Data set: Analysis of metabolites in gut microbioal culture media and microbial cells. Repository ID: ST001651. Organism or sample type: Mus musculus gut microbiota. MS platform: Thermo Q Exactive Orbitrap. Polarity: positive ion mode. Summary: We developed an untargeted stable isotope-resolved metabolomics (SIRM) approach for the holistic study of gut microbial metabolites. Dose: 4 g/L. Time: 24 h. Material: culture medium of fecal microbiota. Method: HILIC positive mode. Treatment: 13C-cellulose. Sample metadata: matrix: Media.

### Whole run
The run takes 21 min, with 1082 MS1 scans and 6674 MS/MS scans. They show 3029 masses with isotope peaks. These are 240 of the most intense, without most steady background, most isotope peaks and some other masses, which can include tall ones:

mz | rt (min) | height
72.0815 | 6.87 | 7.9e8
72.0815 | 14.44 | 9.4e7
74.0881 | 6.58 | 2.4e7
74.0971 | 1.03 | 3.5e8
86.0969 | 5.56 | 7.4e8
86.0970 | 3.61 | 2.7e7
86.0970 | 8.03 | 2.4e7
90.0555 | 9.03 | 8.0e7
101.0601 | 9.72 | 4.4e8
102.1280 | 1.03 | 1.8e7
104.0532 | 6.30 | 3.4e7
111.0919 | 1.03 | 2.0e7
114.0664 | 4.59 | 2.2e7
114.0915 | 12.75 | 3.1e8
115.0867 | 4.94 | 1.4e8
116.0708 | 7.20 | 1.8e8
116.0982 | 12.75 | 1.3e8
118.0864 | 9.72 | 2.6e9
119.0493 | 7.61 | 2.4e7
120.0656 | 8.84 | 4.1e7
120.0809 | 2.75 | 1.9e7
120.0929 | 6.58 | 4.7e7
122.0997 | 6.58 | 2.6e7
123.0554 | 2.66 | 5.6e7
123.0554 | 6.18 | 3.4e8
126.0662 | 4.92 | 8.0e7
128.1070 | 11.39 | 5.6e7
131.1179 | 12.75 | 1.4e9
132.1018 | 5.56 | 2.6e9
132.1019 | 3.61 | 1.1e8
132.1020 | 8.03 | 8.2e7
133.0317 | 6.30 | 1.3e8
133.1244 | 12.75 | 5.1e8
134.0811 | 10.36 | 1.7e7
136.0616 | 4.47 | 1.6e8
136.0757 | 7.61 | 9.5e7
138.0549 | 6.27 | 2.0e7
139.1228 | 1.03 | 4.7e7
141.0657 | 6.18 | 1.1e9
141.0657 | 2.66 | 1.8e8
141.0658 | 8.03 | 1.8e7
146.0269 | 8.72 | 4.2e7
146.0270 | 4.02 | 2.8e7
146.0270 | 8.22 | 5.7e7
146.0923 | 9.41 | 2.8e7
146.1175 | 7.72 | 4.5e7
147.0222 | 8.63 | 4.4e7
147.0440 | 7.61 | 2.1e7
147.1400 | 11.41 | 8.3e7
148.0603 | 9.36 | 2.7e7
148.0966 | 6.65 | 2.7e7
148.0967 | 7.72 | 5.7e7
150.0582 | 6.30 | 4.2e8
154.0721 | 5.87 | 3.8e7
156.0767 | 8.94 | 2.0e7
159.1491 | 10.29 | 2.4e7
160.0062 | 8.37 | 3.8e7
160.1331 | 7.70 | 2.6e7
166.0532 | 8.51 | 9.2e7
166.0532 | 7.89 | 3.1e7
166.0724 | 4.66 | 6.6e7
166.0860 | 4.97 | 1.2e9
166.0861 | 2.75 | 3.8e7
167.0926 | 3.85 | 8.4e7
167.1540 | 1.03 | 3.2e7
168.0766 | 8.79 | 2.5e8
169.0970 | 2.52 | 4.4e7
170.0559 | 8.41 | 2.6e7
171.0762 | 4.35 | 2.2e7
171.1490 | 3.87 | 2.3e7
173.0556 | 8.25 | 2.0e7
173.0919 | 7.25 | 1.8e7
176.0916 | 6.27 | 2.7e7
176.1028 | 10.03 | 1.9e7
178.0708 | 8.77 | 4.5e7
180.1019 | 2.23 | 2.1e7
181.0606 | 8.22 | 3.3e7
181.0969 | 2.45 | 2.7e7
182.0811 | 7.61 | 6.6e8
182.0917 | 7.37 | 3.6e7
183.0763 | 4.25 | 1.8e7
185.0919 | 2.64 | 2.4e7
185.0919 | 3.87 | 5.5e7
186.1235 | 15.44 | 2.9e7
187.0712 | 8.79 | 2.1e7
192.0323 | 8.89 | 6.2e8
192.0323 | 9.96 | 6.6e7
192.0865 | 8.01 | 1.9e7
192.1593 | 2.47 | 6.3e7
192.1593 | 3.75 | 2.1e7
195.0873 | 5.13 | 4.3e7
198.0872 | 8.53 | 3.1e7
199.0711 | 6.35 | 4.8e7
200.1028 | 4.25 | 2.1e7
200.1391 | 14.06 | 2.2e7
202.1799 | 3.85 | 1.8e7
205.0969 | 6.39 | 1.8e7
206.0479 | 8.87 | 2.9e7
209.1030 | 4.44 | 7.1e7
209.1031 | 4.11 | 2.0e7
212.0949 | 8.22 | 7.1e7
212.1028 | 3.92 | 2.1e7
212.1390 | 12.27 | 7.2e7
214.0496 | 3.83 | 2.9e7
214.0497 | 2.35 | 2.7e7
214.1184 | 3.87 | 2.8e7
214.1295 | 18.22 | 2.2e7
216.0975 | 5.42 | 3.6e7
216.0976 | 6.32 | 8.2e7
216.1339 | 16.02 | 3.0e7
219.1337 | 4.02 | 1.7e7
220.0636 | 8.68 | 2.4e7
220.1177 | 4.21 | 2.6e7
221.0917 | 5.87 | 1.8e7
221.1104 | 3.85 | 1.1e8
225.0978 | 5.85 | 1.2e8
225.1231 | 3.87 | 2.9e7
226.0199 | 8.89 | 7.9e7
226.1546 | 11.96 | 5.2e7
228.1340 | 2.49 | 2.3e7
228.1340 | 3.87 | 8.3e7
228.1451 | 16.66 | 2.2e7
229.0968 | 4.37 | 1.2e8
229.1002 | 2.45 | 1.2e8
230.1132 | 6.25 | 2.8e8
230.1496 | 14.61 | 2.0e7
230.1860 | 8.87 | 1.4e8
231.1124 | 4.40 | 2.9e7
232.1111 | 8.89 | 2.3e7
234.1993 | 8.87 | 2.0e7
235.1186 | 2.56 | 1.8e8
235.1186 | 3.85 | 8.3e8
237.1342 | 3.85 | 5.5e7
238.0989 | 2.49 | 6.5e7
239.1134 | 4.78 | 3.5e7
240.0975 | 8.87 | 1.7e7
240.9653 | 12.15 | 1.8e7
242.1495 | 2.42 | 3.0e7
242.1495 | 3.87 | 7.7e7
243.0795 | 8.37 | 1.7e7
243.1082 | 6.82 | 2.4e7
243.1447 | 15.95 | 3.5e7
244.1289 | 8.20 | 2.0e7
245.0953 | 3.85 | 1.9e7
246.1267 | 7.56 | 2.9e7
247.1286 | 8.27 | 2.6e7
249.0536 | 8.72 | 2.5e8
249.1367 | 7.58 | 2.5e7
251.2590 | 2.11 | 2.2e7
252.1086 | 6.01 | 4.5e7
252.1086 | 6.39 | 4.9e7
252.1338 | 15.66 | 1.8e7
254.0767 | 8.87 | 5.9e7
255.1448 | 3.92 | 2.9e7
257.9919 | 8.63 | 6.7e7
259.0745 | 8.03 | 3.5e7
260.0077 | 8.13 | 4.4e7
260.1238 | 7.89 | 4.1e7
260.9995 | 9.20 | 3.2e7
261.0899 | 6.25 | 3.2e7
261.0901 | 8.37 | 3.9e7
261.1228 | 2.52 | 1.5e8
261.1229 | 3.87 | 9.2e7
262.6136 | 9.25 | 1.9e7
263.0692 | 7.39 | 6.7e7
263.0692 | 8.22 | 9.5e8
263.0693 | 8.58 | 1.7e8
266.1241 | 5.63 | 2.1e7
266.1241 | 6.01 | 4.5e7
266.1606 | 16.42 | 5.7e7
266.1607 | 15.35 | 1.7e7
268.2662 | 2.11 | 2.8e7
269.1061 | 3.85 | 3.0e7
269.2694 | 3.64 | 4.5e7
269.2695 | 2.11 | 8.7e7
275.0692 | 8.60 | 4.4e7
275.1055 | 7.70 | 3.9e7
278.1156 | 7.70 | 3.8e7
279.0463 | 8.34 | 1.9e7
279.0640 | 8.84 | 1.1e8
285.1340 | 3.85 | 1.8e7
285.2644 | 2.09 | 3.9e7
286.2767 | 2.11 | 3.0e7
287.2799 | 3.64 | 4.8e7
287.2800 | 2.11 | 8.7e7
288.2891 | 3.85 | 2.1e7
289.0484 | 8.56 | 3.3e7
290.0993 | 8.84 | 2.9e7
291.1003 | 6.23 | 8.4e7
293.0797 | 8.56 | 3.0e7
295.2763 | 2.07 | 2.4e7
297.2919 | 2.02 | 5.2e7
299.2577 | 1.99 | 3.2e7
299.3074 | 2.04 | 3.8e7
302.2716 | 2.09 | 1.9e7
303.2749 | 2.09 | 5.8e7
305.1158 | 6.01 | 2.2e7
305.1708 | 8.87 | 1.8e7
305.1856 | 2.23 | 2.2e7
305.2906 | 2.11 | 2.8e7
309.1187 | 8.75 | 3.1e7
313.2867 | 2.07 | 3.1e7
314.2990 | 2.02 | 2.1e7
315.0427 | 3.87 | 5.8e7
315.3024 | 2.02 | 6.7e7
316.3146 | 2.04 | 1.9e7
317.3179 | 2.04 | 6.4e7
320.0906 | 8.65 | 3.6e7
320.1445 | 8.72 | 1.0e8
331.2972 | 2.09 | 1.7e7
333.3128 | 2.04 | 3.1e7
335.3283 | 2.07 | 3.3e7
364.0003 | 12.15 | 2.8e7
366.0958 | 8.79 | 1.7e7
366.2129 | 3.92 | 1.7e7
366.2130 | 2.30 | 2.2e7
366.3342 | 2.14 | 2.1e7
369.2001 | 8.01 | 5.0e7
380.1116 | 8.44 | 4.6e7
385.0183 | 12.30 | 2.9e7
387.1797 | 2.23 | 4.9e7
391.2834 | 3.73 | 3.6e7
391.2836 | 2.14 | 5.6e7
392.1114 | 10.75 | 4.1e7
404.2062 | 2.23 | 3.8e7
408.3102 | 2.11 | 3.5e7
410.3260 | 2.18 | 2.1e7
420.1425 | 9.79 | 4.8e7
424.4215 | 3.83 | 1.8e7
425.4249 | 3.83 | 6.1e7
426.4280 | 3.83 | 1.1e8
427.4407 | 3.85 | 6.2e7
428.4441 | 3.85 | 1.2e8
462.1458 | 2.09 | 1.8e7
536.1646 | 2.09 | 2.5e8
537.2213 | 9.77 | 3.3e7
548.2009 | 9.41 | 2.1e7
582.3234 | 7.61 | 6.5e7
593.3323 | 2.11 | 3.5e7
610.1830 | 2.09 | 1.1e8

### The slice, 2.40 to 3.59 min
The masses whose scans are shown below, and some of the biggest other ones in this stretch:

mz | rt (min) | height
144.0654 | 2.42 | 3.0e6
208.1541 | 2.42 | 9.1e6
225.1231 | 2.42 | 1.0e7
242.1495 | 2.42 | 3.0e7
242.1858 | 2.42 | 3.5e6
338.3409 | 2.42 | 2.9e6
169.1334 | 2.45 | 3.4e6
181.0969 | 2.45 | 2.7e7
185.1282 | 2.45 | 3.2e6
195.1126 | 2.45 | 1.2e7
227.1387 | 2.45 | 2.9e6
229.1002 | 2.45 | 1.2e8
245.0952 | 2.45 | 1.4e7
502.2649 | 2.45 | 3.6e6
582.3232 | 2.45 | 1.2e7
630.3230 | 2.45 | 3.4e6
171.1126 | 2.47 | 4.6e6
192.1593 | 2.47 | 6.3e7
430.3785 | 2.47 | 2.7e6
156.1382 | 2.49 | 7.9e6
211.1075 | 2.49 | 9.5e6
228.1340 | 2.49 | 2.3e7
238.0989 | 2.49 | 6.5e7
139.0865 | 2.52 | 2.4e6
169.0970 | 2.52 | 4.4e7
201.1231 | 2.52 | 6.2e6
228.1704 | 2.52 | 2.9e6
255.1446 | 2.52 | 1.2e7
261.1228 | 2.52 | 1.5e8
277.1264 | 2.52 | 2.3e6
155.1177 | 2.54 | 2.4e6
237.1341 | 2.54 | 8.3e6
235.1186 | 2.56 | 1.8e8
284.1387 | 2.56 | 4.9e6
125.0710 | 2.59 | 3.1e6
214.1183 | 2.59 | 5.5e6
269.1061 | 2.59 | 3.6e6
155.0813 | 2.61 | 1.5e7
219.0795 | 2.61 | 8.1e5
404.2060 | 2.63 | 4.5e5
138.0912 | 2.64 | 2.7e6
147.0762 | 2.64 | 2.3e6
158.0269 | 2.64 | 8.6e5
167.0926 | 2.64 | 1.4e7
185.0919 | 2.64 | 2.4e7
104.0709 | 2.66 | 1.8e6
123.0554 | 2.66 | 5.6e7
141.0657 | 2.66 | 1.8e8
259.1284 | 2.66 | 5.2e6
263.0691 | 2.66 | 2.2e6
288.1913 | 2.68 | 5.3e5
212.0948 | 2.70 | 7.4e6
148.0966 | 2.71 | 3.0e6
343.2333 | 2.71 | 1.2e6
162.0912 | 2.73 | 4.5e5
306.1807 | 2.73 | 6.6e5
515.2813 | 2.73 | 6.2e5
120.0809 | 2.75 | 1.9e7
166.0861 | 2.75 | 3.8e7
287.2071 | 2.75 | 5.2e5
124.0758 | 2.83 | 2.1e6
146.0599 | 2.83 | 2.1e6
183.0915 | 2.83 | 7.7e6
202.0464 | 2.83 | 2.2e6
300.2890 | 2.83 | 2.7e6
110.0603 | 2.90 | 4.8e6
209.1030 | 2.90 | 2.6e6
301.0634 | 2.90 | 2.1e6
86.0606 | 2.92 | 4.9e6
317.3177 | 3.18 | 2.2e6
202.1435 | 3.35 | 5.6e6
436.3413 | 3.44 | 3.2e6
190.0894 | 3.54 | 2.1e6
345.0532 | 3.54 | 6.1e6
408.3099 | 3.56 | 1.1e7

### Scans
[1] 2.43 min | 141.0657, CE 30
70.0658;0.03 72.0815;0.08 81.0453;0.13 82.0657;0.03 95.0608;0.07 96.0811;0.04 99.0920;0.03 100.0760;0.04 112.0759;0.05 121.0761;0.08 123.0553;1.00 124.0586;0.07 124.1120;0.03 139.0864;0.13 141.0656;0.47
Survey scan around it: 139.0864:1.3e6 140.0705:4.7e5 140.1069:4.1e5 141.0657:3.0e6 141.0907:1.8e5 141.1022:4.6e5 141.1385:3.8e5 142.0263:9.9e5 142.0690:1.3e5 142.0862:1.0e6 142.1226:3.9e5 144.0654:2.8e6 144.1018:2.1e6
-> Ion C6H9N2O2+, likely [M+H]+ of C6H8N2O2; structure open. This scan alone may not settle the call.
Candidates for C6H8N2O2 [M+H]+, with the chance of each: imidazole propionate, O=C(O)CCc1c[nH]cn1, p=0.22 | none of these, p=0.78

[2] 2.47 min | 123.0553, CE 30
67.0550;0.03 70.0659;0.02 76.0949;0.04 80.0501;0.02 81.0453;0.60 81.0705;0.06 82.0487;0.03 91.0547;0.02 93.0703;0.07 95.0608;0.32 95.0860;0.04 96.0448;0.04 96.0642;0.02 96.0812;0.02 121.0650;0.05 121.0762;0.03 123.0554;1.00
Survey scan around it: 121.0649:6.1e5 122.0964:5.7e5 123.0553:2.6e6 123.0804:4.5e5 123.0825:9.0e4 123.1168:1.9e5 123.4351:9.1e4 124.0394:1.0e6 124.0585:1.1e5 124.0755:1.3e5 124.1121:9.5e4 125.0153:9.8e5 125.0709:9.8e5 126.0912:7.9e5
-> Appears at about the same time as scan 1, and the two masses fit one molecule, C6H8N2O2, as [M+H]+ there and [M+H-H2O]+ here. The ion is then C6H7N2O+.

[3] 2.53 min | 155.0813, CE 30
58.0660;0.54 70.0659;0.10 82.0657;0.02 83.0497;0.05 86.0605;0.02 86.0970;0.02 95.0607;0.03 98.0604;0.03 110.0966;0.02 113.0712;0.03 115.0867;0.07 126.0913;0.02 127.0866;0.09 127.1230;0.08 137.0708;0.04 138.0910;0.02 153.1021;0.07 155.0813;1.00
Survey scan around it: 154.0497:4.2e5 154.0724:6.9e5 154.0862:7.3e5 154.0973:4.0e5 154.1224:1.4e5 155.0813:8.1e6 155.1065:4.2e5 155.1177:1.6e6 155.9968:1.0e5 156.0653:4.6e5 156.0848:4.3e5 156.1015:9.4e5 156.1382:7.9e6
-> The ion is C7H11N2O2+. Possibly formed in the source.

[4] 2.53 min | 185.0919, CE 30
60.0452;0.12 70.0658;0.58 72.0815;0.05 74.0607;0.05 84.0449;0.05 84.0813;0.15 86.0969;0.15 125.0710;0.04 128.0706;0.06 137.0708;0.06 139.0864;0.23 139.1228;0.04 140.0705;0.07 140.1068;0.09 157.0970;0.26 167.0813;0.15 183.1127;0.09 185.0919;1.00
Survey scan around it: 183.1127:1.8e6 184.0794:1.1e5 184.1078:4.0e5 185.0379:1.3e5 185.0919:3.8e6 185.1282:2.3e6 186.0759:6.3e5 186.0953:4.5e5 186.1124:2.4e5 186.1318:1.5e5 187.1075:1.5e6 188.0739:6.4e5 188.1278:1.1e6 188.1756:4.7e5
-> Ion C8H13N2O3+, likely [M+H]+ of C8H12N2O3; structure open.
Candidates for C8H12N2O3 [M+H]+, with the chance of each: O=C1NC(CO)C(=O)N2CCCC12, p=0.32 | O=C1C(CO)NC(=O)N2CCCC12, p=0.07 | none of these, p=0.61

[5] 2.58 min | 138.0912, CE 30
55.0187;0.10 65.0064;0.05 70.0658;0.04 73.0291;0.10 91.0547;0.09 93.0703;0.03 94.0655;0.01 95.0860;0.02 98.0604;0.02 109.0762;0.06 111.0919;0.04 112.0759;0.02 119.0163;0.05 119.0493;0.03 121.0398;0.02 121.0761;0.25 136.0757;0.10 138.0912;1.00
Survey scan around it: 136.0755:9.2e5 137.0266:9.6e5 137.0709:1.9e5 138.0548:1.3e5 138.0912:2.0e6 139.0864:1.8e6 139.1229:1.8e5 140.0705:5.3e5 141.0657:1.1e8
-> Peaks explained: 91.0547 C7H7+, 70.0658 C4H8N+, 55.0187 C3H3O+. Ion C8H12NO+, likely [M+H]+ of C8H11NO; structure open.

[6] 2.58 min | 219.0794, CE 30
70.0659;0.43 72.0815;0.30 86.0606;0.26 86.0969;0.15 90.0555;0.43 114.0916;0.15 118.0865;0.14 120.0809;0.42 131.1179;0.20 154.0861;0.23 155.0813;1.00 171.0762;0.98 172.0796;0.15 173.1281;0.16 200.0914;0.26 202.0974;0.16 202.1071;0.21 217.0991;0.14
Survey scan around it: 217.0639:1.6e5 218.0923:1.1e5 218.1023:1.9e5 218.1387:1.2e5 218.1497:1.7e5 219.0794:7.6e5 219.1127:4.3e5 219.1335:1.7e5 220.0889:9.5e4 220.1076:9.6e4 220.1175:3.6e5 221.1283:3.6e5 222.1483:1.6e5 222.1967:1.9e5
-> Peaks explained: 171.0762 C7H11N2O3+, 155.0813 C7H11N2O2+, 120.0809 C8H10N+, 90.0555 C3H8NO2+, 72.0815 C4H10N+, 70.0659 C4H8N+. Ion C8H15N2O3S+, likely [M+H]+ of C8H14N2O3S; structure open.
Candidates for C8H14N2O3S [M+H]+, with the chance of each: CSCCC1NC(=O)C(CO)NC1=O, p=0.12 | none of these, p=0.88

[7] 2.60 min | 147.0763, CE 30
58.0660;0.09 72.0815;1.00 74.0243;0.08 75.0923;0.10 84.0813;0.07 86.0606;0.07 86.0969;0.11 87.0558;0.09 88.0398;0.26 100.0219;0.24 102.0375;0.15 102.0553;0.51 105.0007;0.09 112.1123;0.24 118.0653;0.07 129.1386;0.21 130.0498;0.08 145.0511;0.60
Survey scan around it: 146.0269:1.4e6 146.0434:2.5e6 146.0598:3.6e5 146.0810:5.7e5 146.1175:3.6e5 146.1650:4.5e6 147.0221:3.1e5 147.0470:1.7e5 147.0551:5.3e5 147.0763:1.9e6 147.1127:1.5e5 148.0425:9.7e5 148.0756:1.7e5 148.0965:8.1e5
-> Ion C5H11N2O3+, likely [M+H]+ of C5H10N2O3; structure open.
Candidates for C5H10N2O3 [M+H]+, with the chance of each: Glutamine, NC(=O)CCC(N)C(=O)O, p=0.06 | Asparagine methyl ester, COC(=O)C(N)CC(N)=O, p=0.05 | 3-acetamido-3-aminopropanoic acid, CC(=O)NC(N)CC(=O)O, p=0.04 | none of these, p=0.85

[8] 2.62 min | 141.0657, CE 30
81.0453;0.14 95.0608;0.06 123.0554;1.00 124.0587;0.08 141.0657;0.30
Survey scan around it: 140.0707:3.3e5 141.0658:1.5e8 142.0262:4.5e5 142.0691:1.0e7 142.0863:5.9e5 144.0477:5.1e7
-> [M+H]+ of C6H8N2O2; best candidate, uncertain: imidazole propionate, O=C(O)CCc1c[nH]cn1.
Candidates for C6H8N2O2 [M+H]+, with the chance of each: imidazole propionate, O=C(O)CCc1c[nH]cn1, p=0.53 | 2-(1,2-dihydropyrazin-2-yl)acetic acid, O=C(O)CC1C=NC=CN1, p=0.05 | none of these, p=0.42

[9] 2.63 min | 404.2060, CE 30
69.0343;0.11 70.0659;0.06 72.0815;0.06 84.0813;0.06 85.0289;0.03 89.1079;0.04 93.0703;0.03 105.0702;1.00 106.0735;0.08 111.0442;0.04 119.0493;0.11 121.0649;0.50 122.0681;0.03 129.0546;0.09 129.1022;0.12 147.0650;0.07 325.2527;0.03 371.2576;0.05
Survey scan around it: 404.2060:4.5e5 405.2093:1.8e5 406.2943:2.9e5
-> Ion C22H30NO6+, likely [M+NH4]+ of C22H26O6; structure open.
Candidates for C22H26O6 [M+NH4]+, with the chance of each: Cc1ccc(C2OC3COC(c4ccc(C)cc4)OC3C(C(O)CO)O2)cc1, p=0.47 | Cc1ccc(C2OCC(C(O)C(O)C3COC(c4ccc(C)cc4)O3)O2)cc1, p=0.09 | Cc1ccccc1C1OC2COC(c3ccccc3C)OC2C(C(O)CO)O1, p=0.04 | Cc1ccc(C2OCC(C3OC(c4ccc(C)cc4)OC3C(O)CO)O2)cc1, p=0.03 | none of these, p=0.37

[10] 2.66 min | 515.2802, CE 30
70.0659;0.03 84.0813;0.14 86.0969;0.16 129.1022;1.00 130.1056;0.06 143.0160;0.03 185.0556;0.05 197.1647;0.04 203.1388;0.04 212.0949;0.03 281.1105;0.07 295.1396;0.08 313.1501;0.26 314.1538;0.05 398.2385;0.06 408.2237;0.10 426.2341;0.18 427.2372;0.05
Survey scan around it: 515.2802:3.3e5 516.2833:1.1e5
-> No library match. No confident formula. Low-mass fragments fit 86.0969 C5H12N+, 84.0813 C5H10N+. Commonly read as 86.0969 (leucine or isoleucine immonium), though other structures fit.

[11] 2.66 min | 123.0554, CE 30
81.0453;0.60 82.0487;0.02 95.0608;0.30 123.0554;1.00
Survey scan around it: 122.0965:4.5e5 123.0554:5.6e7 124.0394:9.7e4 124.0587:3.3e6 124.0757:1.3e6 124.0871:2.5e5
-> Elutes with scan 8, and the two masses fit one molecule, C6H8N2O2, as [M+H]+ there and [M+H-H2O]+ here. [M+H-H2O]+ of C6H8N2O2; a weak lead is imidazole propionate, O=C(O)CCc1c[nH]cn1 or something close to it. Likely class: Azoles.
Candidates for C6H8N2O2 [M+H-H2O]+, with the chance of each: imidazole propionate, O=C(O)CCc1c[nH]cn1, p=0.41 | none of these, p=0.59

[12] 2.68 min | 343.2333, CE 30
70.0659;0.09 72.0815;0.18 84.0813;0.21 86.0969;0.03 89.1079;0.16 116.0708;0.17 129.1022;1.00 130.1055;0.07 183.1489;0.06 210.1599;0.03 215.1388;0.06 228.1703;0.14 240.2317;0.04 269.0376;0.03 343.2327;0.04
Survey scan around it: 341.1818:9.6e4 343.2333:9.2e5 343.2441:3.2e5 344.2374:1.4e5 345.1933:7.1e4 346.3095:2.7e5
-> [M+H]+ of C16H30N4O4; a weak lead is Lys-Val-Pro, CC(C)C(NC(=O)C(N)CCCCN)C(=O)N1CCCC1C(=O)O or something close to it. Likely class: Carboxylic acids and derivatives.
Candidates for C16H30N4O4 [M+H]+, with the chance of each: Lys-Val-Pro, CC(C)C(NC(=O)C(N)CCCCN)C(=O)N1CCCC1C(=O)O, p=0.36 | none of these, p=0.64

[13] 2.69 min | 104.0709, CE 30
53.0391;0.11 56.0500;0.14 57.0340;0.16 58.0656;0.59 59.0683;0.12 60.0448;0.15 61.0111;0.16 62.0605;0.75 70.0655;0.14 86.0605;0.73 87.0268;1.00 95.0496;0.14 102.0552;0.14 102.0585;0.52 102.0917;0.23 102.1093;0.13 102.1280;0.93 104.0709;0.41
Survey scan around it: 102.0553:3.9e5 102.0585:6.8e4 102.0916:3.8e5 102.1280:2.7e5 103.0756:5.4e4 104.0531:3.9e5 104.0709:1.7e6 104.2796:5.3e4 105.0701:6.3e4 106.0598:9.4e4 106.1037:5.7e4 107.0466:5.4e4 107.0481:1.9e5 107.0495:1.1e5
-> Best ion formula, uncertain: C4H10NO2+. This scan alone may not settle the call.

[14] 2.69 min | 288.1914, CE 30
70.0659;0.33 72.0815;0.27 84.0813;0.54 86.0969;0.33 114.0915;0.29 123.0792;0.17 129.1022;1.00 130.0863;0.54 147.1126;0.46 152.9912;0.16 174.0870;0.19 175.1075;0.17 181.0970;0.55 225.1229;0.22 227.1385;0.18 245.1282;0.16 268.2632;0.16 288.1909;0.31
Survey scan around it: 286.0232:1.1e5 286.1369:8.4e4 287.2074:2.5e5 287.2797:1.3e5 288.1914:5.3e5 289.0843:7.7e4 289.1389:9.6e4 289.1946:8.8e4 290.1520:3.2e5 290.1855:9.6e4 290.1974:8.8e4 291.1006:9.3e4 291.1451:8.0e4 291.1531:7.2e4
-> Best ion formula, uncertain: C13H26N3O4+.

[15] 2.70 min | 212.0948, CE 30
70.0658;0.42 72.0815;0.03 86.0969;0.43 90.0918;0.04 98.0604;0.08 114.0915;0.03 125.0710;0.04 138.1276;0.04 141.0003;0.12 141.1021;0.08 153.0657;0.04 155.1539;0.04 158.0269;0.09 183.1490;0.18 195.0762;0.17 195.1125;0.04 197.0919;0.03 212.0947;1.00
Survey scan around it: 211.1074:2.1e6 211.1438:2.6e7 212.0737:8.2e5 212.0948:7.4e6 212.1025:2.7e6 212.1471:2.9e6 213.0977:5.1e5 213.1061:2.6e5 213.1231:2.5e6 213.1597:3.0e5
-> Best ion formula, uncertain: C7H18NO4S+. The call may need more than this one scan.
Candidates for C7H17NO4S [M+H]+, with the chance of each: C[N+](C)(CCO)CCCS(=O)(=O)[O-], p=0.41 | none of these, p=0.59

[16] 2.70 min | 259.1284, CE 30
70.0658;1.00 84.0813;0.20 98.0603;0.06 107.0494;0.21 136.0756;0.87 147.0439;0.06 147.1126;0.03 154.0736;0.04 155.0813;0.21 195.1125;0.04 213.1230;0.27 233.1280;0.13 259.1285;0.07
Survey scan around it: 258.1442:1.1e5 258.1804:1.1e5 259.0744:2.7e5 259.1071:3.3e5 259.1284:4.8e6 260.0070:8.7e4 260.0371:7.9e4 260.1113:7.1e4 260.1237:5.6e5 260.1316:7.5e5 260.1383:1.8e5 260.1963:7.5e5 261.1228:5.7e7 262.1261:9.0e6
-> Ion C11H19N2O5+, likely [M+H]+ of C11H18N2O5; structure open.

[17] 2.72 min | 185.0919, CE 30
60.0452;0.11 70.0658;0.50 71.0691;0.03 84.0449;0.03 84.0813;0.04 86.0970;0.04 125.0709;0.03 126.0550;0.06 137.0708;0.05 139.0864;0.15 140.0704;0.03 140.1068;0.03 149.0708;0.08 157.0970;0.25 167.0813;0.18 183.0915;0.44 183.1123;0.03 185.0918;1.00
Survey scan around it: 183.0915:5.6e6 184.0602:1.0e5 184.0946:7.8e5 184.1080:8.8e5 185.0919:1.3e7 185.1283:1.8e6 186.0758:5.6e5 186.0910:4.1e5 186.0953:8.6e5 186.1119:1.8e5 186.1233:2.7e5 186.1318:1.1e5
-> Ion C8H13N2O3+, likely [M+H]+ of C8H12N2O3; structure open.
Candidates for C8H12N2O3 [M+H]+, with the chance of each: O=C1NC(CO)C(=O)N2CCCC12, p=0.32 | O=C1C(CO)NC(=O)N2CCCC12, p=0.07 | none of these, p=0.61

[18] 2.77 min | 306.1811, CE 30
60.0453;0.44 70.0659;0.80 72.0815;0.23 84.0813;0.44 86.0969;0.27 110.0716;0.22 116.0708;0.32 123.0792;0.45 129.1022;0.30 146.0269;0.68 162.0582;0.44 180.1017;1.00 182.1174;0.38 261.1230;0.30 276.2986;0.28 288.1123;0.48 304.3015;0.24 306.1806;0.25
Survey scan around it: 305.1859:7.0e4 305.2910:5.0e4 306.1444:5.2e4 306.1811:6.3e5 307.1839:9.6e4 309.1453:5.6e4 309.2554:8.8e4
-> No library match. No confident formula. Losses from the precursor: C2H7N to 261.1230. Low-mass fragments fit 116.0708 C5H10NO2+, 86.0969 C5H12N+, 84.0813 C5H10N+, 70.0659 C4H8N+, 60.0453 C2H6NO+. Commonly read as 86.0969 (leucine or isoleucine immonium), 84.0813 (lysine or pipecolate immonium), 70.0659 (proline immonium), though other structures fit.

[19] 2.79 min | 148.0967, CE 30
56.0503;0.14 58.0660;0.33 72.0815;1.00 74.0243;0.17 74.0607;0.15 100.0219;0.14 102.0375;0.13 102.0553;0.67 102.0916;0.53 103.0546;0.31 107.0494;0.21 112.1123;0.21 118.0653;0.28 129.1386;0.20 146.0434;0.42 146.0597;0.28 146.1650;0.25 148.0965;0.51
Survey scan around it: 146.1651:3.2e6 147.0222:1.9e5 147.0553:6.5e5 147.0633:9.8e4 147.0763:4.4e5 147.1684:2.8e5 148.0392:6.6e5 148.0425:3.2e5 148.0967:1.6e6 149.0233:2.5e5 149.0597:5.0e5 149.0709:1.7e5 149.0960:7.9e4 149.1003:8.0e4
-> The ion is C6H14NO3+.

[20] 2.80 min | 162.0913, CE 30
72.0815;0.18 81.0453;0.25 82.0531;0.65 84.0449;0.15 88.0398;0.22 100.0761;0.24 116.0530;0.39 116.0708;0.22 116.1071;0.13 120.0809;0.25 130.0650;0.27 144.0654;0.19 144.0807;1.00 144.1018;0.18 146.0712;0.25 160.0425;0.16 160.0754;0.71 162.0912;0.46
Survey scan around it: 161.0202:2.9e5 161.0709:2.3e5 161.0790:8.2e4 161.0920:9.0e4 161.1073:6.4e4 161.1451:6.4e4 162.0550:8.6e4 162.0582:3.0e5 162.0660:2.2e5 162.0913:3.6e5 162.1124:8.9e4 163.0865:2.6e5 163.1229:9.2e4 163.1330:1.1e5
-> Ion C10H12NO+, likely [M+H]+ of C10H11NO; structure open. The spectrum may be mixed.

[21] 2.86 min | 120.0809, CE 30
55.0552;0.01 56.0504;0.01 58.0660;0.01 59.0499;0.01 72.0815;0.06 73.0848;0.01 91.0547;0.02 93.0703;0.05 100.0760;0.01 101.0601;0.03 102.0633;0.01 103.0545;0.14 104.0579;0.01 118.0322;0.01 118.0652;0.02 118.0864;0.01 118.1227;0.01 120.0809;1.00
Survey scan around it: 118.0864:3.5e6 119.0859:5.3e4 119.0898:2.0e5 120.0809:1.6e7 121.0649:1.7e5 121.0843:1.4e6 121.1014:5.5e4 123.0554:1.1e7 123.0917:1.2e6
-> The ion is C8H10N+. Possibly formed in the source.

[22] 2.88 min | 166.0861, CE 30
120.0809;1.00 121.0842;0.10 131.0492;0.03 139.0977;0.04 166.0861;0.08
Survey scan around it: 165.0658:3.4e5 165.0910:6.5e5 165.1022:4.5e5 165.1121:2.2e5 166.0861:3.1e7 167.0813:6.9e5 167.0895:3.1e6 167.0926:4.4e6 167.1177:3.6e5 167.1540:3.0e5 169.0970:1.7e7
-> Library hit: Phenylalanine; C9H11NO2; [M+H]+; NC(Cc1ccccc1)C(=O)O. Regioisomers cannot be ruled out by MS2.

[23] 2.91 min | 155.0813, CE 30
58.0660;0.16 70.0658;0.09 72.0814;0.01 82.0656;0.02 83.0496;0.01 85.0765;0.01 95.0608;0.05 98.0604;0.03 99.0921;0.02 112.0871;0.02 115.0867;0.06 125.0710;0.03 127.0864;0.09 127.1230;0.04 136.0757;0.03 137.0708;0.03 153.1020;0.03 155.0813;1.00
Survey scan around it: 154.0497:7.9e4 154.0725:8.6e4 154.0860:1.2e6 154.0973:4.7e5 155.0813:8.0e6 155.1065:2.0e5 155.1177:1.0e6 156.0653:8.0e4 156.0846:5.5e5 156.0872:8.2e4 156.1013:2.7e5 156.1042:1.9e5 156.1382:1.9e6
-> The ion is C7H11N2O2+.

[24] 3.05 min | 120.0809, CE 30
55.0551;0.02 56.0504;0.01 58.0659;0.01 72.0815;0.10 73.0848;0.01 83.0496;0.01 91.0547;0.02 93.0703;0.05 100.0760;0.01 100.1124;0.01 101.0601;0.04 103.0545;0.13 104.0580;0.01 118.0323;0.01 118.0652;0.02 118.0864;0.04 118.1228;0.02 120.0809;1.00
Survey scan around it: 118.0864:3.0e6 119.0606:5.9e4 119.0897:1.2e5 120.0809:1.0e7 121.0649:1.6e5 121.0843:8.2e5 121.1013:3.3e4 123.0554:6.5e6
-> Appears at about the same time as scan 22, whose fragments include this mass, so it may be a piece broken off in the ion source. Going by this scan only: Peaks explained: 103.0545 C8H7+, 93.0703 C7H9+, 91.0547 C7H7+, 56.0504 C3H6N+, 55.0551 C4H7+. The ion is C8H10N+. Possibly formed in the source.

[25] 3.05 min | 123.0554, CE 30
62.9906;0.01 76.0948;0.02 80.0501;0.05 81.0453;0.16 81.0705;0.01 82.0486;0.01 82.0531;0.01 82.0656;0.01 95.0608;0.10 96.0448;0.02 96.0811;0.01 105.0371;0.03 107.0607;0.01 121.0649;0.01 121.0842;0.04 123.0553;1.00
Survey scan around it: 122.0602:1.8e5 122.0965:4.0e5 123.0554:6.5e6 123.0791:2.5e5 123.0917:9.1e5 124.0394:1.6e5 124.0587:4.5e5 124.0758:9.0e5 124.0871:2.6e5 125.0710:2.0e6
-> This mass peaks at the same time as that of scan 8, and together they fit one molecule, C6H8N2O2, as [M+H]+ there and [M+H-H2O]+ here. The ion is then C6H7N2O+.

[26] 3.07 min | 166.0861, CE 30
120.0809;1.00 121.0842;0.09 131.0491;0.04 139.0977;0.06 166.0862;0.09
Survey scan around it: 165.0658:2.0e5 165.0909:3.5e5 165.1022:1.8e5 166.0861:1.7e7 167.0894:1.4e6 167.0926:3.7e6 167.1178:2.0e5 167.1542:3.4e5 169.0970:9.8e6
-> C9H11NO2, seen as [M+H]+. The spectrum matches Phenylalanine, NC(Cc1ccccc1)C(=O)O (MSI level 2).

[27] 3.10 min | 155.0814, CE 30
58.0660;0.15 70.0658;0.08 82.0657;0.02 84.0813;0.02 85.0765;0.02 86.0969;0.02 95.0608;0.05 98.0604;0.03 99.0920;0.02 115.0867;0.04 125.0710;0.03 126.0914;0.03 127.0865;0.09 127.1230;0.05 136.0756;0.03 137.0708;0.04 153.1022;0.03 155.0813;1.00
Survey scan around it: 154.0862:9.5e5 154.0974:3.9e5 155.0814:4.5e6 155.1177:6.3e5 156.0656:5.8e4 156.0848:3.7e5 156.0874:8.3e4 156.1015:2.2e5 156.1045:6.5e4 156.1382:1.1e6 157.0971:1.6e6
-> The ion is C7H11N2O2+.

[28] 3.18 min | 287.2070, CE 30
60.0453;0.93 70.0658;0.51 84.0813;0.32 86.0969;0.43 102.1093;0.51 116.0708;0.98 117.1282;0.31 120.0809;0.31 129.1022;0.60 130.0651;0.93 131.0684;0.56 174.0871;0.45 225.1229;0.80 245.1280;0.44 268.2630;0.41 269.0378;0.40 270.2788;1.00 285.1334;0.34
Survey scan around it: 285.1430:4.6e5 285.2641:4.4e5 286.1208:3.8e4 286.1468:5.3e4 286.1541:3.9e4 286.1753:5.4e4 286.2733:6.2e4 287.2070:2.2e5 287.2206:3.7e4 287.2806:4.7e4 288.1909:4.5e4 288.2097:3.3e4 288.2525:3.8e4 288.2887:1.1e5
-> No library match. No confident formula. Low-mass fragments fit 174.0871 C6H12N3O3+, 116.0708 C5H10NO2+, 86.0969 C5H12N+, 70.0658 C4H8N+, 60.0453 C2H6NO+. Commonly read as 86.0969 (leucine or isoleucine immonium), 70.0658 (proline immonium), though other structures fit.

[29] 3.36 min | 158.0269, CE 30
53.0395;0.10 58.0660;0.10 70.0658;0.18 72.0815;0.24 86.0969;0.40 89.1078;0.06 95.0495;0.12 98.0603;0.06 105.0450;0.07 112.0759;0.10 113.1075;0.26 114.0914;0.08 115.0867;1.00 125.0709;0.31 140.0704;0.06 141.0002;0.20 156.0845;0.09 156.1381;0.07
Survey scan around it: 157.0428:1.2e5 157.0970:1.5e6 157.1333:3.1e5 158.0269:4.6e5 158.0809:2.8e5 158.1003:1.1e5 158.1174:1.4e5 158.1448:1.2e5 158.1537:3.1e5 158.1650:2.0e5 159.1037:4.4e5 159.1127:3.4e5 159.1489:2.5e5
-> Best ion formula, uncertain: C6H8NO2S+. Some main peaks are unassigned, so the spectrum may be mixed. The spectrum may be mixed.

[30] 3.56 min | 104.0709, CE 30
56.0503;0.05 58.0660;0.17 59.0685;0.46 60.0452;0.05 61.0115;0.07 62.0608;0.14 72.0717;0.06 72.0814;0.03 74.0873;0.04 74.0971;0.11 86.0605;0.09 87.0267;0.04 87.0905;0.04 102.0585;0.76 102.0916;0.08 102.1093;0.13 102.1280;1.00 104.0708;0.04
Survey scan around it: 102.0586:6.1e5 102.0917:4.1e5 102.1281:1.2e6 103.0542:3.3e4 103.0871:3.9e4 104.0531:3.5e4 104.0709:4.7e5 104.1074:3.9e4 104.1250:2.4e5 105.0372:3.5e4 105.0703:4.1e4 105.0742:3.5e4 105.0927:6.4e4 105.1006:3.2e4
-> Ion C4H10NO2+, likely [M+H]+ of C4H9NO2; structure open. Some main peaks are unassigned, so the spectrum may be mixed.

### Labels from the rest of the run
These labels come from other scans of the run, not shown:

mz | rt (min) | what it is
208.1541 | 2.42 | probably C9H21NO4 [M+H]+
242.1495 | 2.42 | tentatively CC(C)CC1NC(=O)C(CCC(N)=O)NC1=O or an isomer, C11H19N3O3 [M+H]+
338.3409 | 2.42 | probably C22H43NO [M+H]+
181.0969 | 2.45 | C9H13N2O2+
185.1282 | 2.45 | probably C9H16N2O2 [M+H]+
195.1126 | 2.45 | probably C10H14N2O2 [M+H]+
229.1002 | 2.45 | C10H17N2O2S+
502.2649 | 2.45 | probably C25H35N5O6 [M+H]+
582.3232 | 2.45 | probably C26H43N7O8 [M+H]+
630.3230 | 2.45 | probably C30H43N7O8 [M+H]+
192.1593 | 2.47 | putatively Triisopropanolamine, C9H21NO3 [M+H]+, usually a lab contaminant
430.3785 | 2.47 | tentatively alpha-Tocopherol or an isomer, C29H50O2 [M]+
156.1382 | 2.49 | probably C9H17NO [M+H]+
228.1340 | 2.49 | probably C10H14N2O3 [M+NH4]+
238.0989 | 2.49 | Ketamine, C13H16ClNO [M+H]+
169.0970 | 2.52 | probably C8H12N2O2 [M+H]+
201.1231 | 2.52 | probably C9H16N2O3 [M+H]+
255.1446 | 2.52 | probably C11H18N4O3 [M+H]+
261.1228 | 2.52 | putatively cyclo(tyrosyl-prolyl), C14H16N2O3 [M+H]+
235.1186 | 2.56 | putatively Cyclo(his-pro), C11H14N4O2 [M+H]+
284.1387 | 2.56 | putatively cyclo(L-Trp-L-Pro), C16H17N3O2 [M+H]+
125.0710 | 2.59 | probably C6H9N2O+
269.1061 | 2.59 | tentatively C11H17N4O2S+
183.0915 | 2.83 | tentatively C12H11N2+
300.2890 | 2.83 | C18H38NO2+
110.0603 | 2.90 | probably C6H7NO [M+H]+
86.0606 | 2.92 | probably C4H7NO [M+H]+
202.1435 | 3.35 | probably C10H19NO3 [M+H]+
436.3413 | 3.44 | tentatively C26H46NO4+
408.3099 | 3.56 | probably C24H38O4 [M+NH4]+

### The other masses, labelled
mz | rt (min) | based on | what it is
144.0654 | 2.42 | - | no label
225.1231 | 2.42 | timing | probably [M+H-NH3]+ of the molecule that gives 242.1495 (tentatively CC(C)CC1NC(=O)C(CCC(N)=O)NC1=O or an isomer)
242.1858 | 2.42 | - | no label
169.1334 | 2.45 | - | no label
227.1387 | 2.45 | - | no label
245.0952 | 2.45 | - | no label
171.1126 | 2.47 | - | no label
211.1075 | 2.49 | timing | probably [M+H]+ of the molecule that gives 228.1340 (C10H14N2O3)
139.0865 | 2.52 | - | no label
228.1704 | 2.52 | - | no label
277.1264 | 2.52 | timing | probably [M+Na]+ of the molecule that gives 255.1446 (C11H18N4O3)
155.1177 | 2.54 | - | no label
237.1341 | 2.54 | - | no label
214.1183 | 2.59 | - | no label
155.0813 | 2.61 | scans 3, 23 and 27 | C7H11N2O2+
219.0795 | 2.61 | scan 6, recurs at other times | probably C8H14N2O3S [M+H]+ (perhaps background, or a peak's tail)
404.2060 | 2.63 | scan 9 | probably C22H26O6 [M+NH4]+
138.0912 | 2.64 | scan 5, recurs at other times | probably C8H11NO [M+H]+ (perhaps background, or a peak's tail)
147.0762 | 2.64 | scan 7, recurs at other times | probably C5H10N2O3 [M+H]+ (perhaps background, or a peak's tail)
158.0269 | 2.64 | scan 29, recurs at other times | tentatively C6H8NO2S+ (the spectrum may be mixed) (perhaps background, or a peak's tail)
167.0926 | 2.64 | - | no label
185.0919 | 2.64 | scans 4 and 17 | probably C8H12N2O3 [M+H]+
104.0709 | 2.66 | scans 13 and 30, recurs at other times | probably C4H9NO2 [M+H]+ (the spectrum may be mixed) (perhaps background, or a peak's tail)
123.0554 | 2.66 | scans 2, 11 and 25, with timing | probably [M+H-H2O]+ of the molecule that gives 141.0657 (tentatively imidazole propionate)
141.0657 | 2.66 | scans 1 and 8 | tentatively imidazole propionate, C6H8N2O2 [M+H]+
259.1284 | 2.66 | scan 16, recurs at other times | probably C11H18N2O5 [M+H]+ (perhaps background, or a peak's tail)
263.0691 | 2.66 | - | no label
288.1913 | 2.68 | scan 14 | tentatively C13H26N3O4+
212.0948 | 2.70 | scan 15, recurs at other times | tentatively C7H18NO4S+ (perhaps background, or a peak's tail)
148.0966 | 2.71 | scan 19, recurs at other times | C6H14NO3+ (perhaps background, or a peak's tail)
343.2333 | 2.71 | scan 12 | tentatively Lys-Val-Pro or an isomer, C16H30N4O4 [M+H]+
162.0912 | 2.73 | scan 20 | probably C10H11NO [M+H]+ (the spectrum may be mixed)
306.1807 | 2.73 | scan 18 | no label
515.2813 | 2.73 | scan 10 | no label
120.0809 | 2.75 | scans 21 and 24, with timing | C8H10N+, probably an in-source fragment of the molecule that gives 166.0861 (putatively Phenylalanine)
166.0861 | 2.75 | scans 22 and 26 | putatively Phenylalanine, C9H11NO2 [M+H]+
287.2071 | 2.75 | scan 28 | no label
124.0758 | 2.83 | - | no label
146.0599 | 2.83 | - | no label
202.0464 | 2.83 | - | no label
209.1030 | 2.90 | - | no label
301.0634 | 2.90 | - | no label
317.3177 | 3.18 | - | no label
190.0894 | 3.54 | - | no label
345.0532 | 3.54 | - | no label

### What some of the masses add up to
- At 2.42 min, 2 masses probably come from one molecule, tentatively CC(C)CC1NC(=O)C(CCC(N)=O)NC1=O or an isomer (C11H19N3O3): 242.1495 [M+H]+ and 225.1231 [M+H-NH3]+.
- At 2.49 min, 2 masses probably come from one molecule, C10H14N2O3: 228.1340 [M+NH4]+ and 211.1075 [M+H]+.
- At 2.52 min, 2 masses probably come from one molecule, C11H18N4O3: 255.1446 [M+H]+ and 277.1264 [M+Na]+.
- At 2.66 min, 2 masses probably come from one molecule, tentatively imidazole propionate (C6H8N2O2): 141.0657 [M+H]+ and 123.0554 [M+H-H2O]+.
- At 2.75 min, 2 masses probably come from one molecule, putatively Phenylalanine (C9H11NO2): 166.0861 [M+H]+ and 120.0809 fragment.